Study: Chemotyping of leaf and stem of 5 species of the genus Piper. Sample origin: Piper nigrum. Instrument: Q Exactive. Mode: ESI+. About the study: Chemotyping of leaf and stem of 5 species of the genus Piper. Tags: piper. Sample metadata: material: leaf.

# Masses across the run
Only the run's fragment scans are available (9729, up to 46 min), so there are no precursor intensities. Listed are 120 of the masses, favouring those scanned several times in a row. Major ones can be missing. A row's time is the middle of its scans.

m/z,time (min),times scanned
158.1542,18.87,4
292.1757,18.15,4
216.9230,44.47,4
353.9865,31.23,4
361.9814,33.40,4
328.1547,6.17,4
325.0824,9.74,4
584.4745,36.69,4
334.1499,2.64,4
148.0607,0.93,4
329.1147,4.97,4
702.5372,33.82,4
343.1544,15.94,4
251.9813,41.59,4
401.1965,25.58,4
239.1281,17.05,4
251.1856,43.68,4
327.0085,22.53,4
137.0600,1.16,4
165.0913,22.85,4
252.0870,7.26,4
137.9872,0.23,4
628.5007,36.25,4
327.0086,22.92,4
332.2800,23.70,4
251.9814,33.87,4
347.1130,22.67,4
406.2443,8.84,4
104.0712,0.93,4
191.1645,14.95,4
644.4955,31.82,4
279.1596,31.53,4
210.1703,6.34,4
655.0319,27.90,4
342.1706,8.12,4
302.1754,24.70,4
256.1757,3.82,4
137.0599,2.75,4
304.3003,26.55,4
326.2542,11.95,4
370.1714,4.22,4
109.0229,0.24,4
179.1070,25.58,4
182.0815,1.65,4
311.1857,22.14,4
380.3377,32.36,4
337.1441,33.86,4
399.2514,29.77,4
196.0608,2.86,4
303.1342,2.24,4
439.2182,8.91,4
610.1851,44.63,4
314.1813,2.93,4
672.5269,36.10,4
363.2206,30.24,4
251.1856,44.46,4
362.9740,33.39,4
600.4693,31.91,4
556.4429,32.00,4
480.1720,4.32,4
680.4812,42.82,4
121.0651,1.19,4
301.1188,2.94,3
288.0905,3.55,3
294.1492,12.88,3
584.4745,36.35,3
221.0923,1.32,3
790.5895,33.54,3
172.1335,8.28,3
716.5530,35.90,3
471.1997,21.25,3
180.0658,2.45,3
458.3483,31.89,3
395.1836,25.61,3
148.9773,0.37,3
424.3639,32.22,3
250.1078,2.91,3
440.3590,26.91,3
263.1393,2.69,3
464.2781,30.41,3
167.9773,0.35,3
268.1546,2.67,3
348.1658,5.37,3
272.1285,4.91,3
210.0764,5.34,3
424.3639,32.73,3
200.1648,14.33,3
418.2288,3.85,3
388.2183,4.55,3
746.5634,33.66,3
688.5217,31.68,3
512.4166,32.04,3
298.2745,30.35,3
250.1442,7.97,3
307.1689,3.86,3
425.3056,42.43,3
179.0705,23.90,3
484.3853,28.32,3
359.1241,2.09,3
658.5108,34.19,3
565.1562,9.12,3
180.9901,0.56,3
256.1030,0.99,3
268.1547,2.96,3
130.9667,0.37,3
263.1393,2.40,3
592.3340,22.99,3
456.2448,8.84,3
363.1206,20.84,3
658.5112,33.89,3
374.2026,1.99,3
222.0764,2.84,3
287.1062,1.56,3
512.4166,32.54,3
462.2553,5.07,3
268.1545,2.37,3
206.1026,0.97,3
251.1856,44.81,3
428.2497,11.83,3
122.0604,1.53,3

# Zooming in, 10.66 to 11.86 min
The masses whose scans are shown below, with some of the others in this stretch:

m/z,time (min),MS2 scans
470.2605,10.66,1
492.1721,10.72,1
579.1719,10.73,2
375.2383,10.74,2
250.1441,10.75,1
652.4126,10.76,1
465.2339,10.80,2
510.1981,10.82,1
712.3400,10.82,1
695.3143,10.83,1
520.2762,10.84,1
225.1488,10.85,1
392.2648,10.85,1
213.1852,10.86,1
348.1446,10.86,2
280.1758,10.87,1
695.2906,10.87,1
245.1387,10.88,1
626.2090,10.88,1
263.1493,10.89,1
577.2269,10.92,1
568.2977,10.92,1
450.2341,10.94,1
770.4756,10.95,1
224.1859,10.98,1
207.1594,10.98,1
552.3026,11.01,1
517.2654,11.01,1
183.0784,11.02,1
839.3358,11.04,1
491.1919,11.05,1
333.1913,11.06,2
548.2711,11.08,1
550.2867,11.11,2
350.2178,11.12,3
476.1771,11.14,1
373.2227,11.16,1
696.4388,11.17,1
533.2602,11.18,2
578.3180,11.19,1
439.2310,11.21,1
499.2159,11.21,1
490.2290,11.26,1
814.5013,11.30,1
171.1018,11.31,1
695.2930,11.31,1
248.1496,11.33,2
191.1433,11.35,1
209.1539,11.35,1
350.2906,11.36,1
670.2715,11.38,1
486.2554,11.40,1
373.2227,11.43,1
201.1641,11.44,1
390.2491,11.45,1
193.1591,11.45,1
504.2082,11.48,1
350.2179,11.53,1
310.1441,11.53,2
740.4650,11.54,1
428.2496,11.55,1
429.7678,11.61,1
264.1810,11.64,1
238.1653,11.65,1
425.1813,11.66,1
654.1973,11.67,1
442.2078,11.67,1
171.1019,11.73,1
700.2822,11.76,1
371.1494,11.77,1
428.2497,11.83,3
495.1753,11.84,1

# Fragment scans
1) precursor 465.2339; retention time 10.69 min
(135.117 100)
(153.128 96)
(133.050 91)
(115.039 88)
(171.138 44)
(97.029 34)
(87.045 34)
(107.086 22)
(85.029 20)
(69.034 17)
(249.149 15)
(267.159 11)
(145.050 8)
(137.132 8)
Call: Likely formula C21H36O11 ([M+H]+, ion C21H37O11+).
Assigned peaks:
- 267.159 = C15H23O4+
- 249.149 = C15H21O3+
- 171.138 = C10H19O2+
- 153.128 = C10H17O+
- 145.050 = C6H9O4+
- 137.132 = C10H17+
- 135.117 = C10H15+
- 133.050 = C5H9O4+
- 115.039 = C5H7O3+
- 107.086 = C8H11+
- 97.029 = C5H5O2+
- 87.045 = C4H7O2+
- 85.029 = C4H5O2+
- 69.034 = C4H5O+

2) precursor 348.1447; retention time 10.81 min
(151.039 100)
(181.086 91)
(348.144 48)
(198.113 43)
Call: Likely formula C18H21NO6 ([M+H]+, ion C18H22NO6+).
Assigned peaks:
- 348.144 = C18H22NO6+ precursor
- 198.113 = C10H16NO3+
- 181.086 = C10H13O3+
- 151.039 = C8H7O3+

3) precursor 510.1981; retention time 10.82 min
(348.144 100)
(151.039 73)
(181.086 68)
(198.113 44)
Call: Likely formula C24H31NO11 ([M+H]+, ion C24H32NO11+).
Assigned peaks:
- 348.144 = C18H22NO6+
- 198.113 = C10H16NO3+
- 181.086 = C10H13O3+
- 151.039 = C8H7O3+

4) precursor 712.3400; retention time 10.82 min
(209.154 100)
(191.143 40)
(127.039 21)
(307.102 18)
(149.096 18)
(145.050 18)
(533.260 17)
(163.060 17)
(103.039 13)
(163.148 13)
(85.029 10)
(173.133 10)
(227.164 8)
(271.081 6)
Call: Likely formula C31H50O17 ([M+NH4]+, ion C31H54NO17+).
Assigned peaks:
- 533.260 = C25H41O12+
- 307.102 = C12H19O9+
- 271.081 = C12H15O7+
- 227.164 = C13H23O3+
- 209.154 = C13H21O2+
- 191.143 = C13H19O+
- 173.133 = C13H17+
- 163.148 = C12H19+
- 163.060 = C6H11O5+
- 149.096 = C10H13O+
- 145.050 = C6H9O4+
- 127.039 = C6H7O3+
- 103.039 = C4H7O3+
- 85.029 = C4H5O2+

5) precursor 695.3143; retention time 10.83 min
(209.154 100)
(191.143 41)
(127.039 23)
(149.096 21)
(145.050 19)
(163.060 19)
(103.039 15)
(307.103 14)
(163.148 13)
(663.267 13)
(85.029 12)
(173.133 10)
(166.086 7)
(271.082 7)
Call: Elutes with scan 4, and the two masses fit one molecule, C31H50O17, as [M+NH4]+ there and [M+H]+ here. That would make the ion C31H51O17+.
Assigned peaks:
- 307.103 = C12H19O9+
- 271.082 = C12H15O7+
- 209.154 = C13H21O2+
- 191.143 = C13H19O+
- 173.133 = C13H17+
- 163.148 = C12H19+
- 163.060 = C6H11O5+
- 149.096 = C10H13O+
- 145.050 = C6H9O4+
- 127.039 = C6H7O3+
- 103.039 = C4H7O3+
- 85.029 = C4H5O2+

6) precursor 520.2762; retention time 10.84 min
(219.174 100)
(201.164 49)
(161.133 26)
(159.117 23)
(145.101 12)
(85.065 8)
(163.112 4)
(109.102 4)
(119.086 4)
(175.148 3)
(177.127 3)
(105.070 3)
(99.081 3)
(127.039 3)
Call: Likely formula C24H38O11 ([M+NH4]+, ion C24H42NO11+). Likely class: Prenol lipids.
Assigned peaks:
- 219.174 = C15H23O+
- 201.164 = C15H21+
- 163.112 = C11H15O+
- 161.133 = C12H17+
- 159.117 = C12H15+
- 145.101 = C11H13+
- 85.065 = C5H9O+

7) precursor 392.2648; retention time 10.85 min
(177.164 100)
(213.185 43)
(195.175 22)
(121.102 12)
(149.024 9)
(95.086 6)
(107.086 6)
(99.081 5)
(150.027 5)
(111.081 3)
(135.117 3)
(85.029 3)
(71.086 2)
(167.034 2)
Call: Likely formula C19H34O7 ([M+NH4]+, ion C19H38NO7+).
Assigned peaks:
- 213.185 = C13H25O2+
- 195.175 = C13H23O+
- 177.164 = C13H21+
- 149.024 = C8H5O3+
- 121.102 = C9H13+
- 107.086 = C8H11+
- 99.081 = C6H11O+
- 95.086 = C7H11+
Chance of each structure for C19H34O7 [M+NH4]+:
- Tsangane L 3-glucoside, CC1=C(CCC(C)O)C(C)(C)CC(OC2OC(CO)C(O)C(O)C2O)C1: 20%
- CC(CCC1C(C)CC(=O)CC1(C)C)OC1OC(CO)C(O)C(O)C1O: 6%
- CC(CCC12OC1(C)CCCC2(C)C)OC1OC(CO)C(O)C(O)C1O (in silico): 5%
- other: 69%

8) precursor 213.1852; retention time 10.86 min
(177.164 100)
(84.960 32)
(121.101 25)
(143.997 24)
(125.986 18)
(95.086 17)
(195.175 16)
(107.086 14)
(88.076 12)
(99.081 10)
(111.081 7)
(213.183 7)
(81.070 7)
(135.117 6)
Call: Likely formula C13H24O2 ([M+H]+, ion C13H25O2+).
Assigned peaks:
- 195.175 = C13H23O+ (H2O lost)
- 177.164 = C13H21+ (2 H2O lost)
- 135.117 = C10H15+
- 111.081 = C7H11O+
- 107.086 = C8H11+
- 99.081 = C6H11O+
- 95.086 = C7H11+
- 81.070 = C6H9+

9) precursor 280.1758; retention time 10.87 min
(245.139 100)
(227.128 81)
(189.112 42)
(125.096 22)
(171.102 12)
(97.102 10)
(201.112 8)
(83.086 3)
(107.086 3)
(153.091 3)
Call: Likely formula C12H22O6 ([M+NH4]+, ion C12H26NO6+).
Assigned peaks:
- 245.139 = C12H21O5+ (H2O + NH3 lost)
- 227.128 = C12H19O4+ (2 H2O + NH3 lost)
- 201.112 = C10H17O4+
- 189.112 = C9H17O4+ (C3H9NO2 lost)
- 171.102 = C9H15O3+
- 125.096 = C8H13O+
- 97.102 = C7H13+

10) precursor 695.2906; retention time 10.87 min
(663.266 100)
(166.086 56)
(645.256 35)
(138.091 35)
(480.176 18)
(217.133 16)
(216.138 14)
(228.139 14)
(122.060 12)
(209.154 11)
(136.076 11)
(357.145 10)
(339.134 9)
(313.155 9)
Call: Fragments with one fitting formula: 138.091 C8H12NO+, 136.076 C8H10NO+, 122.060 C7H8NO+. No confident formula. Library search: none.

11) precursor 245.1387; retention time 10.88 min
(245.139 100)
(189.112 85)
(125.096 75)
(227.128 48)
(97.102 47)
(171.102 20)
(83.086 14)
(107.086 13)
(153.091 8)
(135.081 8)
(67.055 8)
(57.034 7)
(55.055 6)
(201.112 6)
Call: Elutes with scan 9, and together they fit one molecule, C12H22O6, as [M+NH4]+ there and [M+H-H2O]+ here. So this ion is probably C12H21O5+.
Assigned peaks:
- 245.139 = C12H21O5+ precursor
- 227.128 = C12H19O4+ (H2O lost)
- 201.112 = C10H17O4+ (C2H4O lost)
- 189.112 = C9H17O4+ (C3H4O lost)
- 171.102 = C9H15O3+ (C3H6O2 lost)
- 153.091 = C9H13O2+ (C3H8O3 lost)
- 135.081 = C9H11O+
- 125.096 = C8H13O+
- 107.086 = C8H11+
- 97.102 = C7H13+
- 83.086 = C6H11+
- 67.055 = C5H7+
- 57.034 = C3H5O+
- 55.055 = C4H7+

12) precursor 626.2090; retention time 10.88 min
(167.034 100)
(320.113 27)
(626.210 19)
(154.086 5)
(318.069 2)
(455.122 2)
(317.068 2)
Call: Ion formula C28H36NO15+; adduct and structure open.
Assigned peaks:
- 626.210 = C28H36NO15+ precursor
- 320.113 = C16H18NO6+
- 167.034 = C8H7O4+
- 154.086 = C8H12NO2+

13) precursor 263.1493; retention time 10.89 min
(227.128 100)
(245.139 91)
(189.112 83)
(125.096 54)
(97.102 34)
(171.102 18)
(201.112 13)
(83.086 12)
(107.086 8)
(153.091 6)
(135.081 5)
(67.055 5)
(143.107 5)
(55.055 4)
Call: Elutes with scan 9, and the two masses fit one molecule, C12H22O6, as [M+NH4]+ there and [M+H]+ here. Likely the lipid MG 9:1;O2 (C12H22O6, [M+H]+).
Assigned peaks:
- 245.139 = C12H21O5+ (H2O lost)
- 227.128 = C12H19O4+ (2 H2O lost)
- 201.112 = C10H17O4+ (C2H6O2 lost)
- 189.112 = C9H17O4+ (C3H6O2 lost)
- 171.102 = C9H15O3+ (C3H8O3 lost)
- 153.091 = C9H13O2+
- 143.107 = C8H15O2+
- 135.081 = C9H11O+
- 125.096 = C8H13O+
- 107.086 = C8H11+
- 97.102 = C7H13+
- 83.086 = C6H11+
- 67.055 = C5H7+
- 55.055 = C4H7+

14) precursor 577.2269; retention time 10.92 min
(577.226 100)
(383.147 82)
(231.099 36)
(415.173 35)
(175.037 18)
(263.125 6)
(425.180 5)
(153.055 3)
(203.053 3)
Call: Ion formula probably C27H38NaO12+.
Assigned peaks:
- 577.226 = C27H38NaO12+ precursor
- 425.180 = C19H30NaO9+
- 415.173 = C21H28NaO7+
- 383.147 = C20H24NaO6+
- 263.125 = C13H20NaO4+
- 231.099 = C12H16NaO3+
- 175.037 = C8H8NaO3+
- 153.055 = C8H9O3+

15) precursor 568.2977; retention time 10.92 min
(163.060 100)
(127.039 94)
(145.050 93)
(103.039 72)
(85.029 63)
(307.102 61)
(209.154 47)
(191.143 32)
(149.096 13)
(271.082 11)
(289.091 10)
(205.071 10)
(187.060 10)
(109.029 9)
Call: Likely formula C25H42O13 ([M+NH4]+, ion C25H46NO13+).
Assigned peaks:
- 307.102 = C12H19O9+
- 271.082 = C12H15O7+
- 209.154 = C13H21O2+
- 205.071 = C8H13O6+
- 191.143 = C13H19O+
- 187.060 = C8H11O5+
- 163.060 = C6H11O5+
- 149.096 = C10H13O+
- 145.050 = C6H9O4+
- 127.039 = C6H7O3+
- 109.029 = C6H5O2+
- 103.039 = C4H7O3+
- 85.029 = C4H5O2+

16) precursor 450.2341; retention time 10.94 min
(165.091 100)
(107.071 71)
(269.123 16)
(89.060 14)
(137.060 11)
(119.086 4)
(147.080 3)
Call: Formula only (level 4): C20H32O10, [M+NH4]+.
Assigned peaks:
- 269.123 = C10H21O8+
- 165.091 = C10H13O2+
- 137.060 = C8H9O2+
- 107.071 = C4H11O3+
- 89.060 = C4H9O2+

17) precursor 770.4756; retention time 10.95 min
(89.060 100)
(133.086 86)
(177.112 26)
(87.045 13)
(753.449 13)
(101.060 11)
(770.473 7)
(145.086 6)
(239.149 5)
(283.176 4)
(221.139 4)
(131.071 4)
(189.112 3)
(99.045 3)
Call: Likely formula C33H68O18 ([M+NH4]+, ion C33H72NO18+).
Assigned peaks:
- 770.473 = C33H72NO18+ precursor
- 753.449 = C33H69O18+ (NH3 lost)
- 283.176 = C12H27O7+
- 239.149 = C10H23O6+
- 221.139 = C10H21O5+
- 177.112 = C8H17O4+
- 145.086 = C7H13O3+
- 133.086 = C6H13O3+
- 131.071 = C6H11O3+
- 101.060 = C5H9O2+
- 89.060 = C4H9O2+
- 87.045 = C4H7O2+
Chance of each structure for C33H68O18 [M+NH4]+:
- OCCOCCOCCOCCOCCOCC(COCCOCCOCCOCCOCCO)OCCOCCOCCOCCOCCO: 13%
- other: 87%

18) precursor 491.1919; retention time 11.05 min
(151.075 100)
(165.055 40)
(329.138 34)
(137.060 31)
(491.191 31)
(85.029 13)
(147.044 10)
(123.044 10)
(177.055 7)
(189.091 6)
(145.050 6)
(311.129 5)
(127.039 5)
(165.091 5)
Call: Precursor loses C6H10O5 to 329.138. Ranked ion formulas (unconfirmed): C25H31O10+ 0.87. If C25H31O10+: assigned ions: 329.138 C19H21O5+, 311.129 C19H19O4+, 189.091 C12H13O2+, 177.055 C10H9O3+, 165.091 C10H13O2+, 165.055 C9H9O3+, 151.075 C9H11O2+, 147.044 C9H7O2+, 145.050 C6H9O4+, 137.060 C8H9O2+, 127.039 C6H7O3+, 123.044 C7H7O2+, 85.029 C4H5O2+. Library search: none.

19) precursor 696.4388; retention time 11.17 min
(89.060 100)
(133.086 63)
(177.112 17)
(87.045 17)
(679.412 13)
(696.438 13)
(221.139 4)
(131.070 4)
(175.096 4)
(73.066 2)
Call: Likely HO-PEG15-OH, OCCOCCOCCOCCOCCOCCOCCOCCOCCOCCOCCOCCOCCOCCOCCO (C30H62O16, [M+NH4]+). Likely class: Organooxygen compounds.
Assigned peaks:
- 696.438 = C30H66NO16+ precursor
- 679.412 = C30H63O16+ (NH3 lost)
- 221.139 = C10H21O5+ from *CCOCCOCCOCCOCCO
- 177.112 = C8H17O4+ from *CCOCCOCCOCCO
- 133.086 = C6H13O3+ from *CCOCCOCCO
- 131.070 = C6H11O3+
- 89.060 = C4H9O2+ from *CCOCCO
- 87.045 = C4H7O2+
Chance of each structure for C30H62O16 [M+NH4]+:
- HO-PEG15-OH, OCCOCCOCCOCCOCCOCCOCCOCCOCCOCCOCCOCCOCCOCCOCCO: 89%
- other: 11%

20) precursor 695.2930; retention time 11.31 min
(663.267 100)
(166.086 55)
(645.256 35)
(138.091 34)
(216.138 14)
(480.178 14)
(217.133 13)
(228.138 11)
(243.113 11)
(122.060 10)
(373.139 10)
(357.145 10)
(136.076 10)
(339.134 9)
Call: Precursor loses CH4O to 663.267. Fragments with one fitting formula: 138.091 C8H12NO+, 136.076 C8H10NO+, 122.060 C7H8NO+. No confident formula. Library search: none.

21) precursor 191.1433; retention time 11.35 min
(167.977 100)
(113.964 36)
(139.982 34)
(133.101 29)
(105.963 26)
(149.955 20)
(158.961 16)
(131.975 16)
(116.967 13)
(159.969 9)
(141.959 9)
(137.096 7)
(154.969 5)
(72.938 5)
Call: Ion formula probably C13H19O+. The call may need more than this one scan. Much of the strong signal is not assigned to this ion.

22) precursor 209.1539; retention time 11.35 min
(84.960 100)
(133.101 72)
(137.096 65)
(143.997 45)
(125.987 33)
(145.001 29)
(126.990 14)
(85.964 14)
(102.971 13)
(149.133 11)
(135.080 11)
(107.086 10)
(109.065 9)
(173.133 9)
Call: Ion formula probably C13H21O2+. The call may need more than this one scan. Much of the strong signal is not assigned to this ion.

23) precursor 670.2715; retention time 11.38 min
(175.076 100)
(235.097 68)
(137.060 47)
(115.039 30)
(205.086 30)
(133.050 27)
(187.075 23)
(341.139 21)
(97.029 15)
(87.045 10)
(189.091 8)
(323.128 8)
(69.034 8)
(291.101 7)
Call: Likely formula C31H40O15 ([M+NH4]+, ion C31H44NO15+). Likely class: Lignan glycosides.
Assigned peaks:
- 341.139 = C20H21O5+
- 323.128 = C20H19O4+
- 291.101 = C19H15O3+
- 235.097 = C13H15O4+
- 205.086 = C12H13O3+
- 189.091 = C12H13O2+
- 187.075 = C12H11O2+
- 175.076 = C11H11O2+
- 137.060 = C8H9O2+
- 133.050 = C5H9O4+
- 115.039 = C5H7O3+
- 97.029 = C5H5O2+
- 87.045 = C4H7O2+
- 69.034 = C4H5O+
Chance of each structure for C31H40O15 [M+NH4]+:
- COc1cc(C2OCC3C(c4ccc(OC5OCC(O)(CO)C5O)c(OC)c4)OCC23)ccc1OC1OC(CO)C(O)C(O)C1O: 24%
- COc1cc(C2OCC3C(c4ccc(OC5OC(COC6OCC(O)(CO)C6O)C(O)C(O)C5O)c(OC)c4)OCC23)ccc1O: 6%
- COc1cc(C2OCC3C(c4ccc(OC5OC(CO)C(O)C(O)C5OC5OCC(O)(CO)C5O)c(OC)c4)OCC23)ccc1O: 5%
- other: 65%

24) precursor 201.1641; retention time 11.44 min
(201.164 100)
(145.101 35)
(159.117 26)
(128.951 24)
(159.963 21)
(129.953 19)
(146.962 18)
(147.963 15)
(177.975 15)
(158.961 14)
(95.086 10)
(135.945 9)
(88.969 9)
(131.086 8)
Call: Ion formula C15H21+; adduct and structure open.

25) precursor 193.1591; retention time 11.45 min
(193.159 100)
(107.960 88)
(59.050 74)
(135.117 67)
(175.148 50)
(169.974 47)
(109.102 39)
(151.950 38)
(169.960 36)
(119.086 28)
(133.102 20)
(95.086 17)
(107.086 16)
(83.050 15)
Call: Ion formula C13H21O+; adduct and structure open. May be an in-source fragment.
Assigned peaks:
- 193.159 = C13H21O+ precursor
- 175.148 = C13H19+ (H2O lost)
- 135.117 = C10H15+ (C3H6O lost)
- 133.102 = C10H13+ (C3H8O lost)
- 119.086 = C9H11+ (C4H10O lost)
- 109.102 = C8H13+ (C5H8O lost)
- 107.086 = C8H11+ (C5H10O lost)
- 95.086 = C7H11+ (C6H10O lost)
- 83.050 = C5H7O+
- 59.050 = C3H7O+

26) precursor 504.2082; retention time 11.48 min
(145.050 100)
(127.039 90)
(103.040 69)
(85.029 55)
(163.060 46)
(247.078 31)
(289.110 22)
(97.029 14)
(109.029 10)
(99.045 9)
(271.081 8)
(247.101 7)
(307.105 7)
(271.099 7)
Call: Likely formula C22H30O12 ([M+NH4]+, ion C22H34NO12+).
Assigned peaks:
- 163.060 = C6H11O5+
- 145.050 = C6H9O4+
- 127.039 = C6H7O3+
- 109.029 = C6H5O2+
- 103.040 = C4H7O3+
- 99.045 = C5H7O2+
- 97.029 = C5H5O2+
- 85.029 = C4H5O2+

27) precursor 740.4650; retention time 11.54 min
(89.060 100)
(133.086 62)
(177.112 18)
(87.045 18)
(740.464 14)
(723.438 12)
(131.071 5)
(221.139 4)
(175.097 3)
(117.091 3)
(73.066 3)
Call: Likely HO-PEG16-OH, OCCOCCOCCOCCOCCOCCOCCOCCOCCOCCOCCOCCOCCOCCOCCOCCO (C32H66O17, [M+NH4]+). Likely class: Organooxygen compounds.
Assigned peaks:
- 740.464 = C32H70NO17+ precursor
- 723.438 = C32H67O17+ (NH3 lost)
- 221.139 = C10H21O5+ from *CCOCCOCCOCCOCCO
- 177.112 = C8H17O4+ from *CCOCCOCCOCCO
- 133.086 = C6H13O3+ from *CCOCCOCCO
- 131.071 = C6H11O3+
- 89.060 = C4H9O2+ from *CCOCCO
- 87.045 = C4H7O2+
Chance of each structure for C32H66O17 [M+NH4]+:
- HO-PEG16-OH, OCCOCCOCCOCCOCCOCCOCCOCCOCCOCCOCCOCCOCCOCCOCCOCCO: 83%
- other: 17%

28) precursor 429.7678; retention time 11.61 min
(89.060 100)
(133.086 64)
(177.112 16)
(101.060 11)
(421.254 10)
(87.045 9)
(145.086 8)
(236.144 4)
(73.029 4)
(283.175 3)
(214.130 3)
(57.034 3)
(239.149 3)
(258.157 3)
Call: Fragments with one fitting formula: 145.086 C7H13O3+, 133.086 C6H13O3+, 101.060 C5H9O2+, 89.060 C4H9O2+, 87.045 C4H7O2+. Possible markers: 133.086 (polyethylene glycol unit), 89.060 (polyethylene glycol unit). No confident formula. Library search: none.

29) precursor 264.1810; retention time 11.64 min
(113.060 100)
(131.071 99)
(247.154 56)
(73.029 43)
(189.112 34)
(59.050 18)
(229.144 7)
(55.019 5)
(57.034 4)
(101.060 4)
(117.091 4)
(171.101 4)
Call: Likely formula C12H22O5 ([M+NH4]+, ion C12H26NO5+).
Assigned peaks:
- 247.154 = C12H23O5+ (NH3 lost)
- 229.144 = C12H21O4+ (H2O + NH3 lost)
- 189.112 = C9H17O4+ (C3H9NO lost)
- 131.071 = C6H11O3+
- 117.091 = C6H13O2+
- 113.060 = C6H9O2+
- 101.060 = C5H9O2+
- 73.029 = C3H5O2+
- 59.050 = C3H7O+
- 57.034 = C3H5O+
- 55.019 = C3H3O+
Chance of each structure for C12H22O5 [M+NH4]+:
- O=C1CCOCCCOCCCOCCCO1 (in silico): 15%
- other: 85%

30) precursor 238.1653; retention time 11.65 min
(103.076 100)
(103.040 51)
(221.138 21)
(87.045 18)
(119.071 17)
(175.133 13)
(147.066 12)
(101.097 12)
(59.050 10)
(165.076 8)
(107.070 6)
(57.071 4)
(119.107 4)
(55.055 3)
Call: Ion formula C10H24NO5+; adduct and structure open. Likely class: Carboxylic acids and derivatives.
Assigned peaks:
- 221.138 = C10H21O5+ (NH3 lost)
- 175.133 = C9H19O3+ (CH5NO2 lost)
- 165.076 = C6H13O5+ (C4H11N lost)
- 119.107 = C6H15O2+
- 119.071 = C5H11O3+
- 107.070 = C4H11O3+
- 103.076 = C5H11O2+
- 103.040 = C4H7O3+
- 101.097 = C6H13O+
- 87.045 = C4H7O2+
- 59.050 = C3H7O+
- 57.071 = C4H9+

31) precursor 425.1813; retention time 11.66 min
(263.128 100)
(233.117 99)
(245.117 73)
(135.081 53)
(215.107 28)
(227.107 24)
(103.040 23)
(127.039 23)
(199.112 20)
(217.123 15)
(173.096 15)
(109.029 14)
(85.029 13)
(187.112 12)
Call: Likely formula C21H28O9 ([M+H]+, ion C21H29O9+). Likely class: Prenol lipids.
Assigned peaks:
- 263.128 = C15H19O4+
- 245.117 = C15H17O3+
- 233.117 = C14H17O3+
- 227.107 = C15H15O2+
- 217.123 = C14H17O2+
- 215.107 = C14H15O2+
- 199.112 = C14H15O+
- 187.112 = C13H15O+
- 173.096 = C12H13O+
- 135.081 = C9H11O+
- 127.039 = C6H7O3+
- 109.029 = C6H5O2+
- 103.040 = C4H7O3+
- 85.029 = C4H5O2+
Chance of each structure:
- CC(C=CC1(O)C(C)=CC(=O)CC1(C)COC(=O)CC(C)(O)CC(=O)O)=CC(=O)O as [M+H]+: 43%
- CC(C=CC1(O)C(C)=CC(=O)CC1(C)CO)=CC(=O)OC(C)(CC(=O)O)CC(=O)O as [M+H]+: 9%
- CC(C=CC1(O)C(C)=CC(=O)CC1(C)COC1OC(CO)C(O)C(O)C1O)=CC(=O)O as [M+H-H2O]+: 5%
- other: 43%

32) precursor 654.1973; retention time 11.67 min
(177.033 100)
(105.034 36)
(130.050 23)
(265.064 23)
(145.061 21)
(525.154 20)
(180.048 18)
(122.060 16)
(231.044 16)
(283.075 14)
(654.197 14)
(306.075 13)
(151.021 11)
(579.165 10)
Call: Precursor loses C5H7NO3 to 525.154. Fragments with one fitting formula: 145.061 C5H9N2O3+, 130.050 C5H8NO3+, 122.060 C7H8NO+. No confident formula. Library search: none.

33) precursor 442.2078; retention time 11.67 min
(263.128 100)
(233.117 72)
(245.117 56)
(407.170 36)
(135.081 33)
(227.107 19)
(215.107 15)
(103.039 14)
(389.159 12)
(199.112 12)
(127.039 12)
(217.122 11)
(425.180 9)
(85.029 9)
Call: Comes out with scan 31, and together they fit one molecule, C21H28O9, as [M+H]+ there and [M+NH4]+ here. [M+NH4]+ of C21H28O9; a weak lead is CC(C=CC1(O)C(C)=CC(=O)CC1(C)COC(=O)CC(C)(O)CC(=O)O)=CC(=O)O or something close to it. Likely class: Prenol lipids.
Assigned peaks:
- 407.170 = C21H27O8+ (H2O + NH3 lost)
- 389.159 = C21H25O7+ (2 H2O + NH3 lost)
- 263.128 = C15H19O4+
- 245.117 = C15H17O3+
- 233.117 = C14H17O3+
- 227.107 = C15H15O2+
- 217.122 = C14H17O2+
- 215.107 = C14H15O2+
- 199.112 = C14H15O+
- 135.081 = C9H11O+
- 127.039 = C6H7O3+
- 103.039 = C4H7O3+
- 85.029 = C4H5O2+
Chance of each structure for C21H28O9 [M+NH4]+:
- CC(C=CC1(O)C(C)=CC(=O)CC1(C)COC(=O)CC(C)(O)CC(=O)O)=CC(=O)O: 23%
- CC(C=CC1(O)C(C)=CC(=O)CC1(C)CO)=CC(=O)OC(C)(CC(=O)O)CC(=O)O: 5%
- other: 72%

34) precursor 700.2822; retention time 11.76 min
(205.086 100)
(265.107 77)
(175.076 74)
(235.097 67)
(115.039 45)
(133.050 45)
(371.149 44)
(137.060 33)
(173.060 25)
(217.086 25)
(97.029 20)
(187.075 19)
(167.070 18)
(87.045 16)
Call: Likely formula C32H42O16 ([M+NH4]+, ion C32H46NO16+). Likely class: Lignan glycosides.
Assigned peaks:
- 371.149 = C21H23O6+
- 265.107 = C14H17O5+
- 235.097 = C13H15O4+
- 217.086 = C13H13O3+
- 205.086 = C12H13O3+
- 187.075 = C12H11O2+
- 175.076 = C11H11O2+
- 173.060 = C11H9O2+
- 167.070 = C9H11O3+
- 137.060 = C8H9O2+
- 133.050 = C5H9O4+
- 115.039 = C5H7O3+
- 97.029 = C5H5O2+
- 87.045 = C4H7O2+

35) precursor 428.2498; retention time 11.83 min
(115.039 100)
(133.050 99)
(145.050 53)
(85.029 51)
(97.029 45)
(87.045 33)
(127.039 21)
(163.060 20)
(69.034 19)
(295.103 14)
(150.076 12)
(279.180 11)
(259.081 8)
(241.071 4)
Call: Likely formula C18H34O10 ([M+NH4]+, ion C18H38NO10+).
Assigned peaks:
- 279.180 = C13H27O6+
- 163.060 = C6H11O5+
- 150.076 = C5H12NO4+
- 145.050 = C6H9O4+
- 133.050 = C5H9O4+
- 127.039 = C6H7O3+
- 115.039 = C5H7O3+
- 97.029 = C5H5O2+
- 87.045 = C4H7O2+
- 85.029 = C4H5O2+
- 69.034 = C4H5O+

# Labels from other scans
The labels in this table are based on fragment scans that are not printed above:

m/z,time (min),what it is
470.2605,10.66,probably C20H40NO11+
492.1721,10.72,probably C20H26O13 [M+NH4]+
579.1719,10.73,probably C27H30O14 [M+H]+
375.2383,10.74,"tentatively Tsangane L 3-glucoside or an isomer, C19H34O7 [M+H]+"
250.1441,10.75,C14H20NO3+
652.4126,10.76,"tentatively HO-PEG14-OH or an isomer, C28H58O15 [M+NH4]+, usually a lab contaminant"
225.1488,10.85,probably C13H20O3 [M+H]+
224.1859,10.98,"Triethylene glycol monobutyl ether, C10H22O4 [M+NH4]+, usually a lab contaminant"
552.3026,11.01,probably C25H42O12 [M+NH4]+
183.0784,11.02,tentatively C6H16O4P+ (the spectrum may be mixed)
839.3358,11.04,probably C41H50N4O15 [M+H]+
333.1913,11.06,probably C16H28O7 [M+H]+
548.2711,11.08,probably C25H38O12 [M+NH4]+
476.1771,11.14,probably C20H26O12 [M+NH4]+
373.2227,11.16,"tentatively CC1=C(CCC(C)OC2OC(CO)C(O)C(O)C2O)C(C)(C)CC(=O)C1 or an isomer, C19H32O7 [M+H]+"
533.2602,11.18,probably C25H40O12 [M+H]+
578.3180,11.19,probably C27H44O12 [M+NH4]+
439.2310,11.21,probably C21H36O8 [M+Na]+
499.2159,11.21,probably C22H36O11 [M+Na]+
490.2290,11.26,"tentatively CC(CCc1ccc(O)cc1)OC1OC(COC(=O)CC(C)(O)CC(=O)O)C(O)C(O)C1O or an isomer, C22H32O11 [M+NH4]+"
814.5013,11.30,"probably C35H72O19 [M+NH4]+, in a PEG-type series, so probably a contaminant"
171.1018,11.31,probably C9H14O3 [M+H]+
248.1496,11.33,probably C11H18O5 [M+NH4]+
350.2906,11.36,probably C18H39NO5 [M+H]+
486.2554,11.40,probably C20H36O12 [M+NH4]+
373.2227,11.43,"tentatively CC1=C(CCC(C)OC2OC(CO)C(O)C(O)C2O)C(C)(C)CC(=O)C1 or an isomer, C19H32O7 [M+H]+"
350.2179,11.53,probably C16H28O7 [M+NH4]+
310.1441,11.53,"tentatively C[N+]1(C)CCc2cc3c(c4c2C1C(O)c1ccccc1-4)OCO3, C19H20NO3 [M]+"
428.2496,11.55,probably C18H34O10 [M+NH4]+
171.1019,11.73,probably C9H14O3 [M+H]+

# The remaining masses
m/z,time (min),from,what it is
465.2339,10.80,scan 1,probably C21H36O11 [M+H]+
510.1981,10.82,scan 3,probably C24H31NO11 [M+H]+
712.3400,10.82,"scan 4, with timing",probably [M+NH4]+ of the molecule that gives 695.3143 (C31H50O17)
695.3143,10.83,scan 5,probably C31H50O17 [M+H]+
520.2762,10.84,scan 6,probably C24H38O11 [M+NH4]+
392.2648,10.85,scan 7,probably C19H34O7 [M+NH4]+
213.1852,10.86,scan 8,probably C13H24O2 [M+H]+
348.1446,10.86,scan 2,probably C18H21NO6 [M+H]+
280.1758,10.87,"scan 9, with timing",probably [M+NH4]+ of the molecule that gives 263.1493 (likely MG 9:1;O2)
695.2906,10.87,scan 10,no label
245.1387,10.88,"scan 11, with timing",probably [M+H-H2O]+ of the molecule that gives 263.1493 (likely MG 9:1;O2)
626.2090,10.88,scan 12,C28H36NO15+
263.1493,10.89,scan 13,"likely MG 9:1;O2, C12H22O6 [M+H]+"
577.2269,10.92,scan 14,tentatively C27H38NaO12+
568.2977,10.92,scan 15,probably C25H42O13 [M+NH4]+
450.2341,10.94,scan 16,probably C20H32O10 [M+NH4]+
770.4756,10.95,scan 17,"probably C33H68O18 [M+NH4]+, in a PEG-type series, so probably a contaminant"
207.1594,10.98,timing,"probably [M+H]+ of the molecule that gives 224.1859 (Triethylene glycol monobutyl ether), usually a lab contaminant"
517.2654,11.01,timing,probably [M+H-H2O]+ of the molecule that gives 552.3026 (C25H42O12)
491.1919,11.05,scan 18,no label
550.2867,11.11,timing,probably [M+NH4]+ of the molecule that gives 533.2602 (C25H40O12)
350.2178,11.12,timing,probably [M+NH4]+ of the molecule that gives 333.1913 (C16H28O7)
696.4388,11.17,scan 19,"likely HO-PEG15-OH, C30H62O16 [M+NH4]+, usually a lab contaminant"
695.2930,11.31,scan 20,no label
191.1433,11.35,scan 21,tentatively C13H19O+ (the spectrum may be mixed)
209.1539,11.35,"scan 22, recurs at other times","tentatively C13H21O2+ (the spectrum may be mixed) (perhaps background, or a peak's tail)"
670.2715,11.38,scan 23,probably C31H40O15 [M+NH4]+
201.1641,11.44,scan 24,probably C15H21+
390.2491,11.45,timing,probably [M+NH4]+ of the molecule that gives 373.2227 (C19H32O7)
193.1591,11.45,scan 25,C13H21O+
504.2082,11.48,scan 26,probably C22H30O12 [M+NH4]+
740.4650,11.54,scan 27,"likely HO-PEG16-OH, C32H66O17 [M+NH4]+, usually a lab contaminant"
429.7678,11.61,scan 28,no label
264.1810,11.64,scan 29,probably C12H22O5 [M+NH4]+
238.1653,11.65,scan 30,C10H24NO5+
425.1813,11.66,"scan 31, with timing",probably [M+H]+ of the molecule that gives 442.2078 (C21H28O9)
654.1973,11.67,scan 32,no label
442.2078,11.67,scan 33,"tentatively CC(C=CC1(O)C(C)=CC(=O)CC1(C)COC(=O)CC(C)(O)CC(=O)O)=CC(=O)O or an isomer, C21H28O9 [M+NH4]+"
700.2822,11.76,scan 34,probably C32H42O16 [M+NH4]+
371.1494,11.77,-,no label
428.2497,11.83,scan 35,probably C18H34O10 [M+NH4]+
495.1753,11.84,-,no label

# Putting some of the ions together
- At 10.83 min, 2 masses probably come from one molecule, C31H50O17: 695.3143 [M+H]+ and 712.3400 [M+NH4]+.
- At 10.89 min, 3 masses probably come from one molecule, likely MG 9:1;O2 (C12H22O6): 263.1493 [M+H]+, 280.1758 [M+NH4]+ and 245.1387 [M+H-H2O]+.
- At 10.98 min, 2 masses probably come from one molecule, Triethylene glycol monobutyl ether (C10H22O4), usually a lab contaminant: 224.1859 [M+NH4]+ and 207.1594 [M+H]+.
- At 11.01 min, 2 masses probably come from one molecule, C25H42O12: 552.3026 [M+NH4]+ and 517.2654 [M+H-H2O]+.
- At 11.06 min, 2 masses probably come from one molecule, C16H28O7: 333.1913 [M+H]+ and 350.2178 [M+NH4]+.
- At 11.18 min, 2 masses probably come from one molecule, C25H40O12: 533.2602 [M+H]+ and 550.2867 [M+NH4]+.
- At 11.43 min, 2 masses probably come from one molecule, tentatively CC1=C(CCC(C)OC2OC(CO)C(O)C(O)C2O)C(C)(C)CC(=O)C1 or an isomer (C19H32O7): 373.2227 [M+H]+ and 390.2491 [M+NH4]+.
- At 11.67 min, 2 masses probably come from one molecule, tentatively CC(C=CC1(O)C(C)=CC(=O)CC1(C)COC(=O)CC(C)(O)CC(=O)O)=CC(=O)O or an isomer (C21H28O9): 442.2078 [M+NH4]+ and 425.1813 [M+H]+.